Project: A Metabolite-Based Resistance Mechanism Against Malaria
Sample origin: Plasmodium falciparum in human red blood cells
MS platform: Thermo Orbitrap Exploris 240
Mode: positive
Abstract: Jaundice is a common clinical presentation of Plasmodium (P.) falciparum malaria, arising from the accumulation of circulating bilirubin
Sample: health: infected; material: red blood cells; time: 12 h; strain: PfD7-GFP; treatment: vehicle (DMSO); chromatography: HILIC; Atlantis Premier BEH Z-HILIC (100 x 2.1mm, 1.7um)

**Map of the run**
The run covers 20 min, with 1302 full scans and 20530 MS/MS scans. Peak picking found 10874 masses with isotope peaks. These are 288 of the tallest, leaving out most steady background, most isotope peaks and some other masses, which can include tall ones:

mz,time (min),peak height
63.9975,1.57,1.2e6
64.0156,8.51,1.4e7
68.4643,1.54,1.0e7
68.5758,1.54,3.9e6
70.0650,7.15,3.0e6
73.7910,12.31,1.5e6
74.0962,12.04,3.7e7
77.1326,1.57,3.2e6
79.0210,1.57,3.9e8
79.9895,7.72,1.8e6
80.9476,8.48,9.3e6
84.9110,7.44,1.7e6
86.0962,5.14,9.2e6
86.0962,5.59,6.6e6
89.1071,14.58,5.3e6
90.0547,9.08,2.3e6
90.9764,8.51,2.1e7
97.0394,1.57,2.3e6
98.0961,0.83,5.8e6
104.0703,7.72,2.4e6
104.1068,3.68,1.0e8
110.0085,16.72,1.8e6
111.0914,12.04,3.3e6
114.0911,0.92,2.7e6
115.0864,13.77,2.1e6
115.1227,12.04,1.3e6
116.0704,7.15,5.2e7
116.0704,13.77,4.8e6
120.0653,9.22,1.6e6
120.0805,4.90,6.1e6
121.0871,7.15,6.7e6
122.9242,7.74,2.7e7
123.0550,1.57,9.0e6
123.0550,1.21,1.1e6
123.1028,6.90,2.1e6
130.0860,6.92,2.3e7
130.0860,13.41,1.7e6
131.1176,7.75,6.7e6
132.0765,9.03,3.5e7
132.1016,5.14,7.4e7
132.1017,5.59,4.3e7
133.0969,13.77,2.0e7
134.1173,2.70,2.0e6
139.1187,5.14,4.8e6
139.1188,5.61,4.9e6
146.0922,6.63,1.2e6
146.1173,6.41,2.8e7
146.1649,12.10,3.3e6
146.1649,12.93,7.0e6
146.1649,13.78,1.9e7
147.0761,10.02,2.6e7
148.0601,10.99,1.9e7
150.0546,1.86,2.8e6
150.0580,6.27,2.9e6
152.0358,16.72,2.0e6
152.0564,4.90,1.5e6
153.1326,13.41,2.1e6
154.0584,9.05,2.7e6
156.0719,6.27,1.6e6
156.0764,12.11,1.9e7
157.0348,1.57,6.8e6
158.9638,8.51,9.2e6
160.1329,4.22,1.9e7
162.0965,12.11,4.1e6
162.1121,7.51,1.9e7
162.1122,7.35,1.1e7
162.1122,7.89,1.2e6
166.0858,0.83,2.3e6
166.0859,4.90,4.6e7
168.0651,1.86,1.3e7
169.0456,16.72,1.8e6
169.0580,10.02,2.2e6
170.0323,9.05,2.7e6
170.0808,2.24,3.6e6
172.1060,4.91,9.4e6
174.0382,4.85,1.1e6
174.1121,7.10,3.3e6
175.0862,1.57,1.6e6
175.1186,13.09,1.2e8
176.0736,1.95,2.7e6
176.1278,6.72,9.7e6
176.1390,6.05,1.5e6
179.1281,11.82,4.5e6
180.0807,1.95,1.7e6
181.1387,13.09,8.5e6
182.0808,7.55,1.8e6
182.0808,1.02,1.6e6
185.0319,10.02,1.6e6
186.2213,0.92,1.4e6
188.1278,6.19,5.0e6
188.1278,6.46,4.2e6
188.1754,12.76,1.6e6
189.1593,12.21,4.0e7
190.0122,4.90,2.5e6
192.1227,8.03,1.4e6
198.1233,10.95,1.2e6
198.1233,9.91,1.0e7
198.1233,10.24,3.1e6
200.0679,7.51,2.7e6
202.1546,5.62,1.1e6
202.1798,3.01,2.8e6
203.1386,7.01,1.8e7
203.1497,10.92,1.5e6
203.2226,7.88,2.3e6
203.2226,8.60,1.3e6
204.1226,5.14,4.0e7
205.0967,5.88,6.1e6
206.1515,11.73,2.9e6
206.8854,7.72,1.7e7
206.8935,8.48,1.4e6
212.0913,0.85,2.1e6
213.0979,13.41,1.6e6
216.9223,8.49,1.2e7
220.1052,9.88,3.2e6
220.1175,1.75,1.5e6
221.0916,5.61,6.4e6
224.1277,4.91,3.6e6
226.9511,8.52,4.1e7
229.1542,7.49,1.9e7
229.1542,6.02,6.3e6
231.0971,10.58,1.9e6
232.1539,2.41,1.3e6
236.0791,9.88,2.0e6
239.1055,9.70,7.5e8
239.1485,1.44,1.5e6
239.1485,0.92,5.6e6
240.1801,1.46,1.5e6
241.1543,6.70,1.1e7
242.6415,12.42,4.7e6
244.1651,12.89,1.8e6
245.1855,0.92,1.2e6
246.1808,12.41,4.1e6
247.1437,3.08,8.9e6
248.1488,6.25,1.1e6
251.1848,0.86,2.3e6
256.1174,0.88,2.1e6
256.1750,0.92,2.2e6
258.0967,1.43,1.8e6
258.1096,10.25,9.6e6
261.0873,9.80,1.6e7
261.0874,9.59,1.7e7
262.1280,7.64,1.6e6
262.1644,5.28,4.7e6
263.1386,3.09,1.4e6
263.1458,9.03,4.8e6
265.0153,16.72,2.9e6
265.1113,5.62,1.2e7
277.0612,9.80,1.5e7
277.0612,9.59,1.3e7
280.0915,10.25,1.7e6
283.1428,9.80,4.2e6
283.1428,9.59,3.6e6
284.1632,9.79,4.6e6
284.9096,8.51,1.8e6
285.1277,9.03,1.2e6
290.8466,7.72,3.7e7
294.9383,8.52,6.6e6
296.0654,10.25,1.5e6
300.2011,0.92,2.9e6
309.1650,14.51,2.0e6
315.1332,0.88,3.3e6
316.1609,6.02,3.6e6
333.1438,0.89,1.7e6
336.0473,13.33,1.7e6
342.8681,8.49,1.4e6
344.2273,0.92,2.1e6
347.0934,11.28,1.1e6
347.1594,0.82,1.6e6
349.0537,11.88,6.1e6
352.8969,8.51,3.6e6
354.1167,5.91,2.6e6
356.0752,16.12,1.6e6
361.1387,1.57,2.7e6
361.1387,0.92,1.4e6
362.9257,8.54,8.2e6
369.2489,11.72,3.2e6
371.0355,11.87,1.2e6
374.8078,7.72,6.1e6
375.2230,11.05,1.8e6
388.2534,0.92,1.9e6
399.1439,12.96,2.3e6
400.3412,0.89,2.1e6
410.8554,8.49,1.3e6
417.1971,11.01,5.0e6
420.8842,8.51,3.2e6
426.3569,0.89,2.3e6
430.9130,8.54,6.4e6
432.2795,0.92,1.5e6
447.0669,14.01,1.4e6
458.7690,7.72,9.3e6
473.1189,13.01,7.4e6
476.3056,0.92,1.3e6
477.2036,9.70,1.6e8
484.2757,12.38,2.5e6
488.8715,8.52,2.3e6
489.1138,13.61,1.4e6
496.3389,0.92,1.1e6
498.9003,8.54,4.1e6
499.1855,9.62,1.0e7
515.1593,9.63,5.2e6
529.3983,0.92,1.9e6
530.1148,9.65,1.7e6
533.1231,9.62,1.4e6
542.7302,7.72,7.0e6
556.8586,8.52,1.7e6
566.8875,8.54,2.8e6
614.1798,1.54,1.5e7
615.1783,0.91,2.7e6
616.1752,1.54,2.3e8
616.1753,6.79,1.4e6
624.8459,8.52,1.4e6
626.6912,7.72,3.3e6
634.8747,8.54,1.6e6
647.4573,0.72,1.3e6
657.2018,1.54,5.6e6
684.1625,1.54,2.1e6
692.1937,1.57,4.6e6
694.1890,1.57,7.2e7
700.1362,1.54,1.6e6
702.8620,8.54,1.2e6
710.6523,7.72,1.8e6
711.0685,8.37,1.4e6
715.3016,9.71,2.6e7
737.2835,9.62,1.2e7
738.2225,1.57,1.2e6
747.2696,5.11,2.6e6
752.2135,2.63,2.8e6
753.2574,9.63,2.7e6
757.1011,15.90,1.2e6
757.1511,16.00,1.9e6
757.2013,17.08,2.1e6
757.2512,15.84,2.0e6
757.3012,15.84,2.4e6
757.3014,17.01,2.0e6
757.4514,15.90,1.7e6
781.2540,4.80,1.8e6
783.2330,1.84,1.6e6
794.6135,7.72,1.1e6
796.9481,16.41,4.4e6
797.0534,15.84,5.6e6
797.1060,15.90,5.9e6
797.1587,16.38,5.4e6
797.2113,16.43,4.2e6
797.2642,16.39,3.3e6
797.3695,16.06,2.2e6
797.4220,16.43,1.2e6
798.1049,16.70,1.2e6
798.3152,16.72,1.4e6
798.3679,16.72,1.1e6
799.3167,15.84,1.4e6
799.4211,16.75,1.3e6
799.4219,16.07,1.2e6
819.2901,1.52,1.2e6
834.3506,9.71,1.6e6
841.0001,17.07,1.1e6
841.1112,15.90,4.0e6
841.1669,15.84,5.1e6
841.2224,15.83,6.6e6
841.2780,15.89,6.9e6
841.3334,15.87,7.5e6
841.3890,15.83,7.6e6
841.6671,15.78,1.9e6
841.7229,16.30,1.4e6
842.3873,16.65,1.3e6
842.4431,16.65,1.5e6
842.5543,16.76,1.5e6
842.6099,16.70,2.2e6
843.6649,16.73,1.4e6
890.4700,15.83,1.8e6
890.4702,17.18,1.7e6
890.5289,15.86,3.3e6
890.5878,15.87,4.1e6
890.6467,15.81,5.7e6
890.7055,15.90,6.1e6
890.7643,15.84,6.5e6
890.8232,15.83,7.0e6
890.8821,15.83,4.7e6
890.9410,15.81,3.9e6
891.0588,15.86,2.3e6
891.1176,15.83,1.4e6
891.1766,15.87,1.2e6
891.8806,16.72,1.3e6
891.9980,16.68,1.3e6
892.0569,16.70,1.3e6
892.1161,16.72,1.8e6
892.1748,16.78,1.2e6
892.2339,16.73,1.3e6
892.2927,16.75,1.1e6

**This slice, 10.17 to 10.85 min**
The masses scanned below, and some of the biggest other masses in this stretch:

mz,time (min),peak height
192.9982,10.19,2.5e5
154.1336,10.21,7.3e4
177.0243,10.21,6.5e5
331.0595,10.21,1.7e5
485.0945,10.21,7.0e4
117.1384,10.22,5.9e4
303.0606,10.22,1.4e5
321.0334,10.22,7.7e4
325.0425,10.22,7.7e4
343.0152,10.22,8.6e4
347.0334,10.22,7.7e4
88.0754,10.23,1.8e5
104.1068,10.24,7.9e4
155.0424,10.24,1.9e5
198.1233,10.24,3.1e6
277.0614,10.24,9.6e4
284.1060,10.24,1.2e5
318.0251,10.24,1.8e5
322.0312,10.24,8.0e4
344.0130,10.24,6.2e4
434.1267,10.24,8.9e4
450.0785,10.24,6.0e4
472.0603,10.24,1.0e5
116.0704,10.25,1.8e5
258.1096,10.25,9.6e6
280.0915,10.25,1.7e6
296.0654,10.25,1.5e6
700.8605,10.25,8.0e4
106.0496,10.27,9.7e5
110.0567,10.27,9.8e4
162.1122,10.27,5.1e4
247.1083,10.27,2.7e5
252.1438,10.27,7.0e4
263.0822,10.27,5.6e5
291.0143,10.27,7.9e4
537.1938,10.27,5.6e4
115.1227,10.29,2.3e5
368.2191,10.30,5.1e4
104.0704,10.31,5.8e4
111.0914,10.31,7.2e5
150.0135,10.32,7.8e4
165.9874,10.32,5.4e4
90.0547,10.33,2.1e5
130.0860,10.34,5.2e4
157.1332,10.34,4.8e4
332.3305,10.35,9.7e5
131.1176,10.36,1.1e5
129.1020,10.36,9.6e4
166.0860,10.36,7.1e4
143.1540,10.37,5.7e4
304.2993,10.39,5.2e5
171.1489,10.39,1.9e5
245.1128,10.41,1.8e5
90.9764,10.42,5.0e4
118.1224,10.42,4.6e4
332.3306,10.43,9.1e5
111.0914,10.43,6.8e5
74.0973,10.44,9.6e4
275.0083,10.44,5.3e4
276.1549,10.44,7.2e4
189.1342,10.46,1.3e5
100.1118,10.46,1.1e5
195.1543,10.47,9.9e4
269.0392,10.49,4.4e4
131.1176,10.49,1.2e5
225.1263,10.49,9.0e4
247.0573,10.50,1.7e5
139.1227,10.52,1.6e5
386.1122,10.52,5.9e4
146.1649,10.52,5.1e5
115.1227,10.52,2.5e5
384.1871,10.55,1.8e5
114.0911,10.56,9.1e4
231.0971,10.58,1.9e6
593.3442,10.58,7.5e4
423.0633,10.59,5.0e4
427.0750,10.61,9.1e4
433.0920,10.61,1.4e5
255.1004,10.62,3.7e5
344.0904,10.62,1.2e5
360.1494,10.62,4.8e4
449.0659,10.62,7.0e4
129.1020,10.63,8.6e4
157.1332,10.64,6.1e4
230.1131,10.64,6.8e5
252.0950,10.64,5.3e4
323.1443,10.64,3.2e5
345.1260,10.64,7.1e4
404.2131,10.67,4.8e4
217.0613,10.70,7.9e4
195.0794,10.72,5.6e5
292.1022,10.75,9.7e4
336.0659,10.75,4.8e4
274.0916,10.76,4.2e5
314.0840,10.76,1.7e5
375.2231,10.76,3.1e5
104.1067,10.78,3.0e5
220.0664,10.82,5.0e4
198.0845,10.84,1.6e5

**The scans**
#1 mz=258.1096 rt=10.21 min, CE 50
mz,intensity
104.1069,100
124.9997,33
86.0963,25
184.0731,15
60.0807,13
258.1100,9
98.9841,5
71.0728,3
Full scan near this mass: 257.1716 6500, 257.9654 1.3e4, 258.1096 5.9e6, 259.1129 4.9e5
C8H20NO6P, seen as [M+H]+. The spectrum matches Glycero-3-phosphocholine, C[N+](C)(C)CCOP(=O)([O-])OCC(O)CO (MSI level 2).
Peaks:
  60.0807 = C3H10N+ (C5H11O6P lost)
  86.0963 = C5H12N+ (C3H9O6P lost)
  98.9841 = H4O4P+ (C8H17NO2 lost)
  104.1069 = C5H14NO+ (C3H7O5P lost)
  124.9997 = C2H6O4P+ (C6H15NO2 lost)
  184.0731 = C5H15NO4P+ (C3H6O2 lost)
  258.1100 = C8H21NO6P+ precursor

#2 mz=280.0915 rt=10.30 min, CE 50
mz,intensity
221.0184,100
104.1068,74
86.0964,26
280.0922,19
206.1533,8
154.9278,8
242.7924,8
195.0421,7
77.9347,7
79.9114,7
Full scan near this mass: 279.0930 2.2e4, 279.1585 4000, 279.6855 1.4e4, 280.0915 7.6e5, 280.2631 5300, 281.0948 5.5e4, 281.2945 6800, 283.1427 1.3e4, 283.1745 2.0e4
Elutes with scan 1, and the two masses fit one molecule, C8H20NO6P, as [M+H]+ there and [M+Na]+ here. C8H20NO6P, seen as [M+Na]+; assigned to Glycero-3-phosphocholine, C[N+](C)(C)CCOP(=O)([O-])OCC(O)CO. (p = 0.96).
Peaks:
  86.0964 = C5H12N+ (C3H8NaO6P lost)
  104.1068 = C5H14NO+ choline
  195.0421 = C6H12O5P+
  221.0184 = C5H11NaO6P+ (piece *CCOP(=O)([O-])OCC(O)CO)
  280.0922 = C8H20NNaO6P+ precursor
Candidates for C8H20NO6P [M+Na]+, with the chance of each:
  Glycero-3-phosphocholine, C[N+](C)(C)CCOP(=O)([O-])OCC(O)CO: 96%
  none of these: 4%

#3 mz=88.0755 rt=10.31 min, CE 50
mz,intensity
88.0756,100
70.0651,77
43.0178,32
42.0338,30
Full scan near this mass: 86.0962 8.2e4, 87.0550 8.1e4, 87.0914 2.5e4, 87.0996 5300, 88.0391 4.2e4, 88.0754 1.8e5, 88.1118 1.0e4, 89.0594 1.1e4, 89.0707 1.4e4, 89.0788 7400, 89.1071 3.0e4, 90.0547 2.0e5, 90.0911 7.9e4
Ion formula C4H10NO+; adduct and structure open. Possibly formed in the source. (p = 1.00).
Peaks:
  42.0338 = C2H4N+ (C2H6O lost)
  43.0178 = C2H3O+ (C2H7N lost)
  70.0651 = C4H8N+ (H2O lost)
  88.0756 = C4H10NO+ precursor

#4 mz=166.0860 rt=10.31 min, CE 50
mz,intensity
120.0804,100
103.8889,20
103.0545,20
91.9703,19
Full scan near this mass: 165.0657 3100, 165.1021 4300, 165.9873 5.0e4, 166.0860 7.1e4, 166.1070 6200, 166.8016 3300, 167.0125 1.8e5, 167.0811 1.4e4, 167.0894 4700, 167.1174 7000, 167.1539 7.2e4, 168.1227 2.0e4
Likely formula C9H11NO2 ([M+H]+, ion C9H12NO2+). (p = 0.92).
Peaks:
  103.0545 = C8H7+ (CH5NO2 lost)
  120.0804 = C8H10N+ (CH2O2 lost)
Candidates for C9H11NO2 [M+H]+, with the chance of each:
  Phenylalanine, NC(Cc1ccccc1)C(=O)O: 37%
  none of these: 63%

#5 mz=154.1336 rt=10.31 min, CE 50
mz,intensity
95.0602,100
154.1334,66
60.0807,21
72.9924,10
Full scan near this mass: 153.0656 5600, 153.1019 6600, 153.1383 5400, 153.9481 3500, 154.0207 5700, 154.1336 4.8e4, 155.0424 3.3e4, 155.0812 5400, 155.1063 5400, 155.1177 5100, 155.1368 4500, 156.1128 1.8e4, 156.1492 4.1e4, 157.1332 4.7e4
Ion formula C8H16N3+; adduct and structure open. Possibly formed in the source. (p = 0.99).
Peaks:
  60.0807 = C3H10N+ (C5H6N2 lost)
  95.0602 = C5H7N2+ (C3H9N lost)
  154.1334 = C8H16N3+ precursor

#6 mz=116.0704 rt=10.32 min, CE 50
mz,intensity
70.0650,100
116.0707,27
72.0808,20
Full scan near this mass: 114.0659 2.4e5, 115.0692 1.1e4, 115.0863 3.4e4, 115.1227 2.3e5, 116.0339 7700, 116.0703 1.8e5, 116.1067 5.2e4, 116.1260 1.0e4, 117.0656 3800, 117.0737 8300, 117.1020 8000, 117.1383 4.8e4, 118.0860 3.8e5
C5H9NO2, seen as [M+H]+; assigned to Proline, O=C(O)C1CCCN1. (p = 0.96).
Peaks:
  70.0650 = C4H8N+ pyrrolinium (proline/pyrrolidine immonium)
  72.0808 = C4H10N+ (CO2 lost)
  116.0707 = C5H10NO2+ precursor
Candidates for C5H9NO2 [M+H]+, with the chance of each:
  Proline, O=C(O)C1CCCN1: 96%
  none of these: 4%

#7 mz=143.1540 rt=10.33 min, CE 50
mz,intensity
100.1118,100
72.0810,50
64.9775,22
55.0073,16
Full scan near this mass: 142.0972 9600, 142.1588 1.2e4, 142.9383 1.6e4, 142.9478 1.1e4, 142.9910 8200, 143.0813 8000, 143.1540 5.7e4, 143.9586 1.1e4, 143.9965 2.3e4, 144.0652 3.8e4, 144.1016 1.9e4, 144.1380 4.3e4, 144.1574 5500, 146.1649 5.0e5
Ion formula C8H19N2+; adduct and structure open. (p = 0.99).
Peaks:
  72.0810 = C4H10N+ (C4H9N lost)
  100.1118 = C6H14N+ (C2H5N lost)

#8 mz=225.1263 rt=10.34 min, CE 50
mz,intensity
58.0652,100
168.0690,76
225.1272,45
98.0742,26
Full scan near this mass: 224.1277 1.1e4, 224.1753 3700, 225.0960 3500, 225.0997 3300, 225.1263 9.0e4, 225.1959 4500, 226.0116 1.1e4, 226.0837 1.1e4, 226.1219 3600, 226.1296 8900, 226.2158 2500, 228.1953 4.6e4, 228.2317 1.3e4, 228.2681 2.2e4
Ion formula C8H21N2O3S+; adduct and structure open. (p = 0.98).
Peaks:
  58.0652 = C3H8N+ (C5H13NO3S lost)
  168.0690 = C5H14NO3S+ (C3H7N lost)
  225.1272 = C8H21N2O3S+ precursor

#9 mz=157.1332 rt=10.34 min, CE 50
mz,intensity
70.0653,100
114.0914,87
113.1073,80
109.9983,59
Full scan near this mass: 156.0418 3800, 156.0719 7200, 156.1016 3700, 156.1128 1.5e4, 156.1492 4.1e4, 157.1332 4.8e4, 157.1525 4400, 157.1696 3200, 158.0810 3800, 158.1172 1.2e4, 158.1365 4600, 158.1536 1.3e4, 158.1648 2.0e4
Likely formula C8H16N2O ([M+H]+, ion C8H17N2O+). (p = 0.91).
Peaks:
  70.0653 = C4H8N+ (C4H9NO lost)
  113.1073 = C6H13N2+ (C2H4O lost)
  114.0914 = C6H12NO+ (C2H5N lost)

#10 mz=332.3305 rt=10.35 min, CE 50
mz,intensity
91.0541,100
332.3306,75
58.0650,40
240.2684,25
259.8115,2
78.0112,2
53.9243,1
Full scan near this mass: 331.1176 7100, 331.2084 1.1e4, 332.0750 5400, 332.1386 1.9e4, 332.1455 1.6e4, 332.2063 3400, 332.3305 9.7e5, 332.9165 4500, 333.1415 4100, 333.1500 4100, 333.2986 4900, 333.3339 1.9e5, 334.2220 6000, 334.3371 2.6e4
Ion formula C23H42N+; adduct and structure open. (p = 1.00).
Peaks:
  58.0650 = C3H8N+
  91.0541 = C7H7+
  240.2684 = C16H34N+ (C7H8 lost)
  332.3306 = C23H42N+ precursor

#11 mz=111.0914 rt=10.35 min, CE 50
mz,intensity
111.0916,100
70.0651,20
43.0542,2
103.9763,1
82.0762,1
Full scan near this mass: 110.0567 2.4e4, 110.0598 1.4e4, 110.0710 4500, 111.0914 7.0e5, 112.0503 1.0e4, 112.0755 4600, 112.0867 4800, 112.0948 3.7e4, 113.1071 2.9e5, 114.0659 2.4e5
Ion formula C6H11N2+; adduct and structure open. (p = 0.99).
Peaks:
  43.0542 = C3H7+ (C3H4N2 lost)
  70.0651 = C4H8N+ (C2H3N lost)
  111.0916 = C6H11N2+ precursor

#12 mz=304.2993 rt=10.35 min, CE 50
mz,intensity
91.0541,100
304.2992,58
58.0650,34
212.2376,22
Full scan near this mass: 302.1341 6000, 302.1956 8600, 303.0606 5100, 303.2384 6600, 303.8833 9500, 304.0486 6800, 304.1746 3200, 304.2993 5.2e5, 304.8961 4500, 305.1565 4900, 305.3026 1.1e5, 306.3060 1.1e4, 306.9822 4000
[M]+ of C21H38N: Benzododecinium, CCCCCCCCCCCC[N+](C)(C)Cc1ccccc1, or an isomer much like it. (p = 0.97).
Peaks:
  58.0650 = C3H8N+
  91.0541 = C7H7+
  212.2376 = C14H30N+ (C7H8 lost)
  304.2992 = C21H38N+ precursor

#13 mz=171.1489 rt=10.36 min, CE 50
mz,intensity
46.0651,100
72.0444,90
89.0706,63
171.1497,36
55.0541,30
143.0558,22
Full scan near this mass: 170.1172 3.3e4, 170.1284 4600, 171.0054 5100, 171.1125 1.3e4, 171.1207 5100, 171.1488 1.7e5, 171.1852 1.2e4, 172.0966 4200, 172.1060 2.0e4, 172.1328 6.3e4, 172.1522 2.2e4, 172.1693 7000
C9H18N2O, seen as [M+H]+; assigned to 3-Cyclohexyl-1,1-dimethylurea, CN(C)C(=O)NC1CCCCC1. (p = 0.91).
Peaks:
  46.0651 = C2H8N+ (C7H11NO lost)
  55.0541 = C4H7+ (C5H12N2O lost)
  72.0444 = C3H6NO+ (C6H13N lost)
  89.0706 = C3H9N2O+ (C6H10 lost)
  171.1497 = C9H19N2O+ precursor
Candidates for C9H18N2O [M+H]+, with the chance of each:
  3-Cyclohexyl-1,1-dimethylurea, CN(C)C(=O)NC1CCCCC1: 91%
  none of these: 9%

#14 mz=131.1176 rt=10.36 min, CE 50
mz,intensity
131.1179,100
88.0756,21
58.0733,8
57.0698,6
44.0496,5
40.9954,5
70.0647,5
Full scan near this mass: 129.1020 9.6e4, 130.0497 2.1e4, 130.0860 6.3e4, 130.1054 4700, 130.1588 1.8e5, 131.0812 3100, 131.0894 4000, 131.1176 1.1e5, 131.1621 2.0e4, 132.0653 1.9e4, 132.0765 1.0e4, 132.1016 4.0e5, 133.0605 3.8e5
Ion formula C6H15N2O+; adduct and structure open. Possibly formed in the source. (p = 1.00).
Peaks:
  44.0496 = C2H6N+ (C4H9NO lost)
  57.0698 = C4H9+ (C2H6N2O lost)
  70.0647 = C4H8N+ (C2H7NO lost)
  88.0756 = C4H10NO+ (C2H5N lost)
  131.1179 = C6H15N2O+ precursor

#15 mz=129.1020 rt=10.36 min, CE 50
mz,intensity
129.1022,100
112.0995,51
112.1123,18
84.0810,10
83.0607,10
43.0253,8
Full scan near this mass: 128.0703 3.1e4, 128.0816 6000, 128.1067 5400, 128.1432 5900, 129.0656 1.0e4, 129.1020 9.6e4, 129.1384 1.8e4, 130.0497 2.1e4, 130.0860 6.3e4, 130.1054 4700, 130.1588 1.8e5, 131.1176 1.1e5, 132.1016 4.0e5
Ion formula C6H13N2O+; adduct and structure open. (p = 1.00).
Peaks:
  83.0607 = C4H7N2+ (C2H6O lost)
  84.0810 = C5H10N+ (CH3NO lost)
  129.1022 = C6H13N2O+ precursor
Candidates for C6H12N2O [M+H]+, with the chance of each:
  1-oxido-4-aza-1-azoniabicyclo[2.2.2]octane, [O-][N+]12CCN(CC1)CC2: 22%
  6-hydroxy-1,6-diazabicyclo[3.2.1]octane, ON1CN2CCCC1C2: 4%
  none of these: 74%

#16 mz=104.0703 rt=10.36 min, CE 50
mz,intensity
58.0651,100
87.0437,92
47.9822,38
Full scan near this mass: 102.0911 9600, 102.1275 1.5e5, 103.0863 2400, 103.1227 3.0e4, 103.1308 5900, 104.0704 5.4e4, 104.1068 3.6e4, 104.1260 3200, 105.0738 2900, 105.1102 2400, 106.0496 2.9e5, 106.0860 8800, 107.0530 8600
Ion formula C4H10NO2+; adduct and structure open. (p = 1.00).
Peaks:
  58.0651 = C3H8N+ (CH2O2 lost)
  87.0437 = C4H7O2+ (NH3 lost)

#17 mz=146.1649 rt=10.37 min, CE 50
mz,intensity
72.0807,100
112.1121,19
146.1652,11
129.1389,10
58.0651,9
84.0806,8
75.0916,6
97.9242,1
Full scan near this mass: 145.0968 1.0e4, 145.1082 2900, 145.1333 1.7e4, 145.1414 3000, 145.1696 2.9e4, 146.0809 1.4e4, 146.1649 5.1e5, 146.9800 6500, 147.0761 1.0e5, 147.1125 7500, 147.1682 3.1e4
[M+H]+, C7H19N3, NCCCCNCCCN, spermidine [level 2].
Peaks:
  58.0651 = C3H8N+ (C4H12N2 lost)
  72.0807 = C4H10N+ (piece *CCCCN)
  75.0916 = C3H11N2+ (C4H9N lost)
  129.1389 = C7H17N2+ (NH3 lost)
  146.1652 = C7H20N3+ precursor

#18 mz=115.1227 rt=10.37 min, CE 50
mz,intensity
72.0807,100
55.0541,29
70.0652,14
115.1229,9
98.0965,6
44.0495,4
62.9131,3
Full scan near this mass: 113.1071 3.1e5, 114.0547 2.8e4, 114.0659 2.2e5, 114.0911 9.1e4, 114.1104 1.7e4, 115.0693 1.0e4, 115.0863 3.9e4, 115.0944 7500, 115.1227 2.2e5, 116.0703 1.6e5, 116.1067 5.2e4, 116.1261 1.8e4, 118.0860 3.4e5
Likely formula C6H14N2 ([M+H]+, ion C6H15N2+). (p = 0.74).
Peaks:
  44.0495 = C2H6N+ (C4H9N lost)
  55.0541 = C4H7+ (C2H8N2 lost)
  70.0652 = C4H8N+ (C2H7N lost)
  72.0807 = C4H10N+ (C2H5N lost)
  98.0965 = C6H12N+ (NH3 lost)
  115.1229 = C6H15N2+ precursor
Candidates for C6H14N2 [M+H]+, with the chance of each:
  2,4,5-trimethylimidazolidine, CC1NC(C)C(C)N1: 5%
  2-methyl-1,3-diazepane, CC1NCCCCN1: 4%
  N'-ethenylbutane-1,4-diamine, C=CNCCCCN: 4%
  2-(aziridin-1-yl)-2-methylpropan-1-amine, CC(C)(CN)N1CC1: 3%
  none of these: 84%

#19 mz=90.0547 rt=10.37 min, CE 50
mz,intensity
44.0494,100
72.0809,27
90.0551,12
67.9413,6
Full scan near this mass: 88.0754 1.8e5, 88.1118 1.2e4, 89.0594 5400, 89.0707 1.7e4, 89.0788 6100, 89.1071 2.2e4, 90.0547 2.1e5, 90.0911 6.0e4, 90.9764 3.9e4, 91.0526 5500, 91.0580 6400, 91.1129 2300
Ion formula C3H8NO2+; adduct and structure open. (p = 1.00).
Peaks:
  44.0494 = C2H6N+ (CH2O2 lost)
  90.0551 = C3H8NO2+ precursor
Candidates for C3H7NO2 [M+H]+, with the chance of each:
  Alanine, CC(N)C(=O)O: 16%
  Sarcosine, CNCC(=O)O: 3%
  beta-Alanine, NCCC(=O)O: 3%
  none of these: 78%

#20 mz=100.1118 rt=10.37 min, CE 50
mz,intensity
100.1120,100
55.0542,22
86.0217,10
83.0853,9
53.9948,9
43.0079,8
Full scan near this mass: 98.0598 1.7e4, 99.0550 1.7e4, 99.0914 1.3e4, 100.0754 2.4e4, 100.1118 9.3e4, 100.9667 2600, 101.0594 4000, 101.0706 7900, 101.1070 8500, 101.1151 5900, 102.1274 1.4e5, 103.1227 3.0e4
Ion formula C6H14N+; adduct and structure open. (p = 1.00).
Peaks:
  55.0542 = C4H7+ (C2H7N lost)
  83.0853 = C6H11+ (NH3 lost)
  100.1120 = C6H14N+ precursor

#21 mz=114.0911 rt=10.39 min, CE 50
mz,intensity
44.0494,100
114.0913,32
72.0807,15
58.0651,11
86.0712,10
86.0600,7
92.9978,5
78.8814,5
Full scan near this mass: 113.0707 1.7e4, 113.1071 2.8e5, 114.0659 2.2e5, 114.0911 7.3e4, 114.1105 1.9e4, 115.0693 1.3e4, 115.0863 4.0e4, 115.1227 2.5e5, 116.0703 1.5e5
Ion formula C6H12NO+; adduct and structure open. (p = 0.97).
Peaks:
  44.0494 = C2H6N+ (C4H6O lost)
  58.0651 = C3H8N+ (C3H4O lost)
  72.0807 = C4H10N+ (C2H2O lost)
  86.0600 = C4H8NO+ (C2H4 lost)
  114.0913 = C6H12NO+ precursor

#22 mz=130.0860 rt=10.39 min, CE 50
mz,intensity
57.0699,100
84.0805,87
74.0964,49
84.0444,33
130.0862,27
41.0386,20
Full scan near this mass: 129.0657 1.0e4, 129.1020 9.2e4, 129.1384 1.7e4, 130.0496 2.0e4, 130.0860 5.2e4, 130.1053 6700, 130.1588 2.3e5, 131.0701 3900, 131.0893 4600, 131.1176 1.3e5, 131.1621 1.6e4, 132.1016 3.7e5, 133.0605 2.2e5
Likely formula C6H11NO2 ([M+H]+, ion C6H12NO2+). (p = 0.93).
Peaks:
  41.0386 = C3H5+ (C3H7NO2 lost)
  57.0699 = C4H9+ (C2H3NO2 lost)
  74.0964 = C4H12N+ (C2O2 lost)
  84.0444 = C4H6NO+ (C2H6O lost)
  84.0805 = C5H10N+ (CH2O2 lost)
  130.0862 = C6H12NO2+ precursor
Candidates for C6H11NO2 [M+H]+, with the chance of each:
  Pipecolic acid, O=C(O)C1CCCCN1: 20%
  cycloleucine, NC1(C(=O)O)CCCC1: 4%
  2-imino-3-methylpentanoic acid, CCC(C)C(=N)C(=O)O: 4%
  N-(2-methylpropyl)-2-oxoacetamide, CC(C)CNC(=O)C=O: 3%
  none of these: 69%

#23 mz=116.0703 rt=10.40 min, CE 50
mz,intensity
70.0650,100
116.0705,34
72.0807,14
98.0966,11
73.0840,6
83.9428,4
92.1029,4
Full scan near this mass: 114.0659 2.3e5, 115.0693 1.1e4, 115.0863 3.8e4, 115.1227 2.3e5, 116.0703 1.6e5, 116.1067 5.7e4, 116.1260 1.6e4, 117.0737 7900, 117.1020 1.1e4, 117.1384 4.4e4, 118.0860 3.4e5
C5H9NO2, seen as [M+H]+; assigned to Proline, O=C(O)C1CCCN1. (p = 0.95).
Peaks:
  70.0650 = C4H8N+ pyrrolinium (proline/pyrrolidine immonium)
  72.0807 = C4H10N+ (CO2 lost)
  116.0705 = C5H10NO2+ precursor
Candidates for C5H9NO2 [M+H]+, with the chance of each:
  Proline, O=C(O)C1CCCN1: 95%
  none of these: 5%

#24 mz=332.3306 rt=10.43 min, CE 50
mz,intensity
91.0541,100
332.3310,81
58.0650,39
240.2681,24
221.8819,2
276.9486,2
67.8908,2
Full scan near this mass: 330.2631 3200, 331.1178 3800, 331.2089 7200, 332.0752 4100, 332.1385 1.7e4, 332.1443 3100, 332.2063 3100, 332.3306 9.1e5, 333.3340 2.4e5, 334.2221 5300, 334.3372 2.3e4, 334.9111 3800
Ion formula C23H42N+; adduct and structure open. (p = 1.00).
Peaks:
  58.0650 = C3H8N+
  91.0541 = C7H7+
  240.2681 = C16H34N+ (C7H8 lost)
  332.3310 = C23H42N+ precursor

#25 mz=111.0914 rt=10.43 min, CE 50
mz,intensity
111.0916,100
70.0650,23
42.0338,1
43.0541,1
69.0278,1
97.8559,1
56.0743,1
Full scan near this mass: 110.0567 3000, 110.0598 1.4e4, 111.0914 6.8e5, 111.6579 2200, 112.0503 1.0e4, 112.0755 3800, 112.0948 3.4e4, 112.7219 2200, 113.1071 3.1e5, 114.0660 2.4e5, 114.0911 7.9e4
Ion formula C6H11N2+; adduct and structure open. (p = 0.98).
Peaks:
  42.0338 = C2H4N+ (C4H7N lost)
  43.0541 = C3H7+ (C3H4N2 lost)
  70.0650 = C4H8N+ (C2H3N lost)
  111.0916 = C6H11N2+ precursor

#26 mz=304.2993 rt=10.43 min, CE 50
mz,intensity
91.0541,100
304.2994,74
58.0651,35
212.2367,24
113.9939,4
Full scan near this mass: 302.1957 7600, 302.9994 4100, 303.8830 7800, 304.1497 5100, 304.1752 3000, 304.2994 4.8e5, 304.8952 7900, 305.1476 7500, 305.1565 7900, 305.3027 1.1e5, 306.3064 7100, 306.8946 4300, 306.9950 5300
[M]+ of C21H38N: Benzododecinium, CCCCCCCCCCCC[N+](C)(C)Cc1ccccc1, or an isomer much like it. (p = 0.97). Likely class: Benzene and substituted derivatives.
Peaks:
  58.0651 = C3H8N+
  91.0541 = C7H7+
  212.2367 = C14H30N+ (C7H8 lost)
  304.2994 = C21H38N+ precursor

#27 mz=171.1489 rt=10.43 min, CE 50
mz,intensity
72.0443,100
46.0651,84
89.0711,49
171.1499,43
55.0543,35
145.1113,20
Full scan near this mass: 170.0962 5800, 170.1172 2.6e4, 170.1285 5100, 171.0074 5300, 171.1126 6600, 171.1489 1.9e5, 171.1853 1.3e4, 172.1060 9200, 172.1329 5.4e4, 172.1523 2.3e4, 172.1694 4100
Likely formula C9H18N2O ([M+H]+, ion C9H19N2O+). (p = 0.99).
Peaks:
  46.0651 = C2H8N+ (C7H11NO lost)
  55.0543 = C4H7+ (C5H12N2O lost)
  72.0443 = C3H6NO+ (C6H13N lost)
  89.0711 = C3H9N2O+ (C6H10 lost)
  171.1499 = C9H19N2O+ precursor
Candidates for C9H18N2O [M+H]+, with the chance of each:
  3-Cyclohexyl-1,1-dimethylurea, CN(C)C(=O)NC1CCCCC1: 31%
  none of these: 69%

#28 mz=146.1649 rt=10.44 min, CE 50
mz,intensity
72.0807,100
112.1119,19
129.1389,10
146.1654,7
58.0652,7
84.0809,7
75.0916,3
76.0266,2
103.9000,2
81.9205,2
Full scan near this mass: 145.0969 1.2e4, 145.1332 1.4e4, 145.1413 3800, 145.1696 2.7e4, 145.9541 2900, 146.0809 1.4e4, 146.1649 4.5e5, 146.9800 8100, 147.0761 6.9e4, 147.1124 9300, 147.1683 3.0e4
Putatively spermidine (C7H19N3, [M+H]+): NCCCCNCCCN A positional isomer or stereoisomer could give the same spectrum.
Peaks:
  58.0652 = C3H8N+ (C4H12N2 lost)
  72.0807 = C4H10N+ (piece *CCCCN)
  75.0916 = C3H11N2+ (C4H9N lost)
  129.1389 = C7H17N2+ (NH3 lost)
  146.1654 = C7H20N3+ precursor

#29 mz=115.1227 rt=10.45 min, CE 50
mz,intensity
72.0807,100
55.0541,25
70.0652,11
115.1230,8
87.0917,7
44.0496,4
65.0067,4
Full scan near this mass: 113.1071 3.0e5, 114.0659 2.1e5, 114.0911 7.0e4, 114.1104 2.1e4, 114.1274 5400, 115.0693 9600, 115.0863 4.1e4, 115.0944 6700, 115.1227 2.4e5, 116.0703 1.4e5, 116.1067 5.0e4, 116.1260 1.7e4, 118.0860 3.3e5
Likely formula C6H14N2 ([M+H]+, ion C6H15N2+). (p = 0.74).
Peaks:
  44.0496 = C2H6N+ (C4H9N lost)
  55.0541 = C4H7+ (C2H8N2 lost)
  70.0652 = C4H8N+ (C2H7N lost)
  72.0807 = C4H10N+ (C2H5N lost)
  87.0917 = C4H11N2+ (C2H4 lost)
  115.1230 = C6H15N2+ precursor
Candidates for C6H14N2 [M+H]+, with the chance of each:
  2,4,5-trimethylimidazolidine, CC1NC(C)C(C)N1: 5%
  2-methyl-1,3-diazepane, CC1NCCCCN1: 4%
  N'-ethenylbutane-1,4-diamine, C=CNCCCCN: 4%
  2-(aziridin-1-yl)-2-methylpropan-1-amine, CC(C)(CN)N1CC1: 3%
  none of these: 84%

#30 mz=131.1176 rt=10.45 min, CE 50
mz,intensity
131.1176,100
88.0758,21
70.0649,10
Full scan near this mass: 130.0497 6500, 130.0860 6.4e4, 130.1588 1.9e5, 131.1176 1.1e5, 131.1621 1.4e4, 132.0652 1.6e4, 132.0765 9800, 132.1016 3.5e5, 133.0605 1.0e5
Ion formula C6H15N2O+; adduct and structure open. Possibly formed in the source. (p = 1.00).
Peaks:
  70.0649 = C4H8N+ (C2H7NO lost)
  88.0758 = C4H10NO+ (C2H5N lost)
  131.1176 = C6H15N2O+ precursor

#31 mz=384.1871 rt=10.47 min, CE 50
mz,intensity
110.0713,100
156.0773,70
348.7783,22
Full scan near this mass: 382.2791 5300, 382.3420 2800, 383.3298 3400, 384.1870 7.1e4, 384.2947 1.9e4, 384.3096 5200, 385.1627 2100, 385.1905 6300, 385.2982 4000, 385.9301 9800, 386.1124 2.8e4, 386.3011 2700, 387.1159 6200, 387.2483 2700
Best ion formula, uncertain: C16H26N5O6+. (p = 0.83).
Peaks:
  110.0713 = C5H8N3+
  156.0773 = C6H10N3O2+

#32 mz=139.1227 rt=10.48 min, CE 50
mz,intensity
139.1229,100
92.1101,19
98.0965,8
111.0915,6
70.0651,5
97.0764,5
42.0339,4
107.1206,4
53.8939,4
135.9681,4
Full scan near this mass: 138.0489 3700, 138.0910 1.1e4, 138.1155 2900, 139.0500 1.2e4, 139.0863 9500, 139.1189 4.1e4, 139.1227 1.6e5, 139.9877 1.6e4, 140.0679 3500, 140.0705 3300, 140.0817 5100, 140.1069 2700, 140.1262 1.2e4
Ion formula C8H15N2+; adduct and structure open.

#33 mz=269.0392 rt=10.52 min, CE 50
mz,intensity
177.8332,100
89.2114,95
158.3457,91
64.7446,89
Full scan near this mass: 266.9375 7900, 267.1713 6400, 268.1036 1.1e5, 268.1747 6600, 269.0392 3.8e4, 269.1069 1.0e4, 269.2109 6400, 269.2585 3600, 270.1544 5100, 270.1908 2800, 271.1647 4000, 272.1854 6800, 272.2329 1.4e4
Ion formula C6H15NaO8P+; adduct and structure open. This ion alone may not settle the call. Much of the strong signal is not assigned to this ion.

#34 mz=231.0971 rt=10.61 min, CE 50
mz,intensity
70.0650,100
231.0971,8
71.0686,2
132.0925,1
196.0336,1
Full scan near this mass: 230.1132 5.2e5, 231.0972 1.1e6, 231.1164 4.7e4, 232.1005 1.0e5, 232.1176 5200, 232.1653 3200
Ion formula C9H15N2O5+; adduct and structure open. (p = 0.98). Likely class: Carboxylic acids and derivatives.
Peaks:
  70.0650 = C4H8N+ (C5H7NO5 lost)
  231.0971 = C9H15N2O5+ precursor

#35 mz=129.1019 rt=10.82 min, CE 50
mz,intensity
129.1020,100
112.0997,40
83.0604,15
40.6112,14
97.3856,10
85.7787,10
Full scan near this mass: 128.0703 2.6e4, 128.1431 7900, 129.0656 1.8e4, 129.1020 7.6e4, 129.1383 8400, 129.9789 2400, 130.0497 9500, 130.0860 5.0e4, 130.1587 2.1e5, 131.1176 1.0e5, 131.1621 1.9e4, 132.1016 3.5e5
Likely formula C6H12N2O ([M+H]+, ion C6H13N2O+). (p = 0.88).
Peaks:
  83.0604 = C4H7N2+ (C2H6O lost)
  129.1020 = C6H13N2O+ precursor
Candidates for C6H12N2O [M+H]+, with the chance of each:
  1-oxido-4-aza-1-azoniabicyclo[2.2.2]octane, [O-][N+]12CCN(CC1)CC2: 24%
  N-(3,4,5,6-tetrahydro-2H-azepin-7-yl)hydroxylamine, ONC1=NCCCCC1: 14%
  CCC1=NCCCN1O: 6%
  none of these: 56%

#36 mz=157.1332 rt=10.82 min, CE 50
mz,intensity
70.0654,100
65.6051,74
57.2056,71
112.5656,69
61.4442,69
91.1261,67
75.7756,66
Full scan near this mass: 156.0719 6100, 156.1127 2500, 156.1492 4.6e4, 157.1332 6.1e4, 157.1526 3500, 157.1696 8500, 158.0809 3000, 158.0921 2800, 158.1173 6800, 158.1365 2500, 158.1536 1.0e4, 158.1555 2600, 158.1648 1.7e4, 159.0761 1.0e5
Ion formula C8H17N2O+; adduct and structure open. A better scan would help confirm this. Much of the strong signal is not assigned to this ion.

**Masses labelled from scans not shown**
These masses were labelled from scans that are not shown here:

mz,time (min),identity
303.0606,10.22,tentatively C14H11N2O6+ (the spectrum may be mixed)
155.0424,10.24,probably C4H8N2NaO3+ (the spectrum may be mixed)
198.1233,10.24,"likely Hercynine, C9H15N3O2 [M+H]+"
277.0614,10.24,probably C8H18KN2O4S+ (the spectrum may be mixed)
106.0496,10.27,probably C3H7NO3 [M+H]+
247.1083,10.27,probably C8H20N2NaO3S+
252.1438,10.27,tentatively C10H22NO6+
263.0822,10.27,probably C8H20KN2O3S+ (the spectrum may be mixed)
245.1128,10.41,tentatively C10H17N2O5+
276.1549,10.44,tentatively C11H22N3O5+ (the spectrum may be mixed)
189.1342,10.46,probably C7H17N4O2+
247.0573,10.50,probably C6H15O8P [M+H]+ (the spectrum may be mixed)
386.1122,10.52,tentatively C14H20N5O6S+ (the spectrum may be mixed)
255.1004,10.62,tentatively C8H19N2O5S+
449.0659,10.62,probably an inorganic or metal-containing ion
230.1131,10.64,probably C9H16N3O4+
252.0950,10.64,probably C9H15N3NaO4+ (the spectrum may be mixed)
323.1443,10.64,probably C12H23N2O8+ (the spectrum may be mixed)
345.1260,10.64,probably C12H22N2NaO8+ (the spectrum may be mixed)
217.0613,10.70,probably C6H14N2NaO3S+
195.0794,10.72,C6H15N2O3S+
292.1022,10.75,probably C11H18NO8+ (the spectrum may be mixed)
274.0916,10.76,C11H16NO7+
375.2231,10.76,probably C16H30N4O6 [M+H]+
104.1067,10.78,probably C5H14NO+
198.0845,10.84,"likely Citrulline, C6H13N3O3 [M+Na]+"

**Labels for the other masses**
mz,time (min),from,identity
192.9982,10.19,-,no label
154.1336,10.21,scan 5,C8H16N3+
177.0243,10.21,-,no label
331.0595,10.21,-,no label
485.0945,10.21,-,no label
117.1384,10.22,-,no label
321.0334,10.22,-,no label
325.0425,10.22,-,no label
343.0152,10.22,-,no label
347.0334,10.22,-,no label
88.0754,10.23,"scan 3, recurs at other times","C4H10NO+ (perhaps background, or a peak's tail)"
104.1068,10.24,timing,probably an in-source fragment of the molecule that gives 258.1096 (putatively Glycero-3-phosphocholine)
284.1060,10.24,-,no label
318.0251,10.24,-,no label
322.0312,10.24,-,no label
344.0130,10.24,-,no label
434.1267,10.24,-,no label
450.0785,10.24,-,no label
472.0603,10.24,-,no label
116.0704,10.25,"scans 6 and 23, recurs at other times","Proline, C5H9NO2 [M+H]+ (perhaps background, or a peak's tail)"
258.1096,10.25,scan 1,"putatively Glycero-3-phosphocholine, C8H20NO6P [M+H]+"
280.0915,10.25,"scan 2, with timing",probably [M+Na]+ of the molecule that gives 258.1096 (putatively Glycero-3-phosphocholine)
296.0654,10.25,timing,probably [M+K]+ of the molecule that gives 258.1096 (putatively Glycero-3-phosphocholine)
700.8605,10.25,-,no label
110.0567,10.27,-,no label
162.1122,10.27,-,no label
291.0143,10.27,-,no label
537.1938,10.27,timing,probably [2M+Na]+ of the molecule that gives 258.1096 (putatively Glycero-3-phosphocholine)
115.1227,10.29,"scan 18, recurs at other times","probably C6H14N2 [M+H]+ (perhaps background, or a peak's tail)"
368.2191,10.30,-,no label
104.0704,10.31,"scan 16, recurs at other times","C4H10NO2+ (perhaps background, or a peak's tail)"
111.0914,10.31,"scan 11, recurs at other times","C6H11N2+ (perhaps background, or a peak's tail)"
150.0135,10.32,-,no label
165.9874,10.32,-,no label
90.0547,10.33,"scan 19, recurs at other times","C3H8NO2+ (perhaps background, or a peak's tail)"
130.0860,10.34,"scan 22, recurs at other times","probably C6H11NO2 [M+H]+ (perhaps background, or a peak's tail)"
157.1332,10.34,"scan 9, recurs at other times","probably C8H16N2O [M+H]+ (perhaps background, or a peak's tail)"
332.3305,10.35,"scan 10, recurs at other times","C23H42N+ (perhaps background, or a peak's tail)"
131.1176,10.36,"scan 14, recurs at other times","C6H15N2O+ (perhaps background, or a peak's tail)"
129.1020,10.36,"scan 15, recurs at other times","C6H13N2O+ (perhaps background, or a peak's tail)"
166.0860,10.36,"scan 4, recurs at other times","probably C9H11NO2 [M+H]+ (perhaps background, or a peak's tail)"
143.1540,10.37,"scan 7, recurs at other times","C8H19N2+ (perhaps background, or a peak's tail)"
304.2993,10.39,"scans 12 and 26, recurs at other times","Benzododecinium or an isomer, C21H38N [M]+, usually a lab contaminant (perhaps background, or a peak's tail)"
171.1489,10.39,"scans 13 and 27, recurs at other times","3-Cyclohexyl-1,1-dimethylurea, C9H18N2O [M+H]+ (perhaps background, or a peak's tail)"
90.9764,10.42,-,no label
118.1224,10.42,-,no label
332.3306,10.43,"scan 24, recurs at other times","C23H42N+ (perhaps background, or a peak's tail)"
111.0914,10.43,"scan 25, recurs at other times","C6H11N2+ (perhaps background, or a peak's tail)"
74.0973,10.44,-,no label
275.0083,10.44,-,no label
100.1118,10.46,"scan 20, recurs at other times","C6H14N+ (perhaps background, or a peak's tail)"
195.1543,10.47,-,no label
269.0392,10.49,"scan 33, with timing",probably [M+Na]+ of the molecule that gives 247.0573 (C6H15O8P)
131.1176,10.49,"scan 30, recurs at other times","C6H15N2O+ (perhaps background, or a peak's tail)"
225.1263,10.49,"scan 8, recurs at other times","C8H21N2O3S+ (perhaps background, or a peak's tail)"
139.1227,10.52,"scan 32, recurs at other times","probably C8H15N2+ (perhaps background, or a peak's tail)"
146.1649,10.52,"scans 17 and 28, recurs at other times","putatively spermidine, C7H19N3 [M+H]+ (perhaps background, or a peak's tail)"
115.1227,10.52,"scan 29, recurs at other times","probably C6H14N2 [M+H]+ (perhaps background, or a peak's tail)"
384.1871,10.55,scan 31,tentatively C16H26N5O6+
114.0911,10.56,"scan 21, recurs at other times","C6H12NO+ (perhaps background, or a peak's tail)"
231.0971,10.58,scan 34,C9H15N2O5+
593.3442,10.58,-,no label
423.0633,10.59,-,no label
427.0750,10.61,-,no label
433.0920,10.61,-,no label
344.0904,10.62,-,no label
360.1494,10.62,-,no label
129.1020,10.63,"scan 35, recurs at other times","probably C6H12N2O [M+H]+ (perhaps background, or a peak's tail)"
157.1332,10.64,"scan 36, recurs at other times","probably C8H17N2O+ (the spectrum may be mixed) (perhaps background, or a peak's tail)"
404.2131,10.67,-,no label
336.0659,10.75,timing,probably [M+2Na-H]+ of the molecule that gives 292.1022 (C11H17NO8)
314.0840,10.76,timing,probably [M+Na]+ of the molecule that gives 292.1022 (C11H17NO8)
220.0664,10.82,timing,probably [M+2Na-H]+ of the molecule that gives 198.0845 (likely Citrulline)

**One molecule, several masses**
- At 10.25 min, 5 masses probably come from one molecule, putatively Glycero-3-phosphocholine (C8H20NO6P): 258.1096 [M+H]+, 280.0915 [M+Na]+, 296.0654 [M+K]+, 537.1938 [2M+Na]+ and 104.1068 fragment.
- At 10.50 min, 2 masses probably come from one molecule, C6H15O8P: 247.0573 [M+H]+ and 269.0392 [M+Na]+.
- At 10.75 min, 3 masses probably come from one molecule, C11H17NO8: 292.1022 [M+H]+, 314.0840 [M+Na]+ and 336.0659 [M+2Na-H]+.
- At 10.84 min, 2 masses probably come from one molecule, likely Citrulline (C6H13N3O3): 198.0845 [M+Na]+ and 220.0664 [M+2Na-H]+.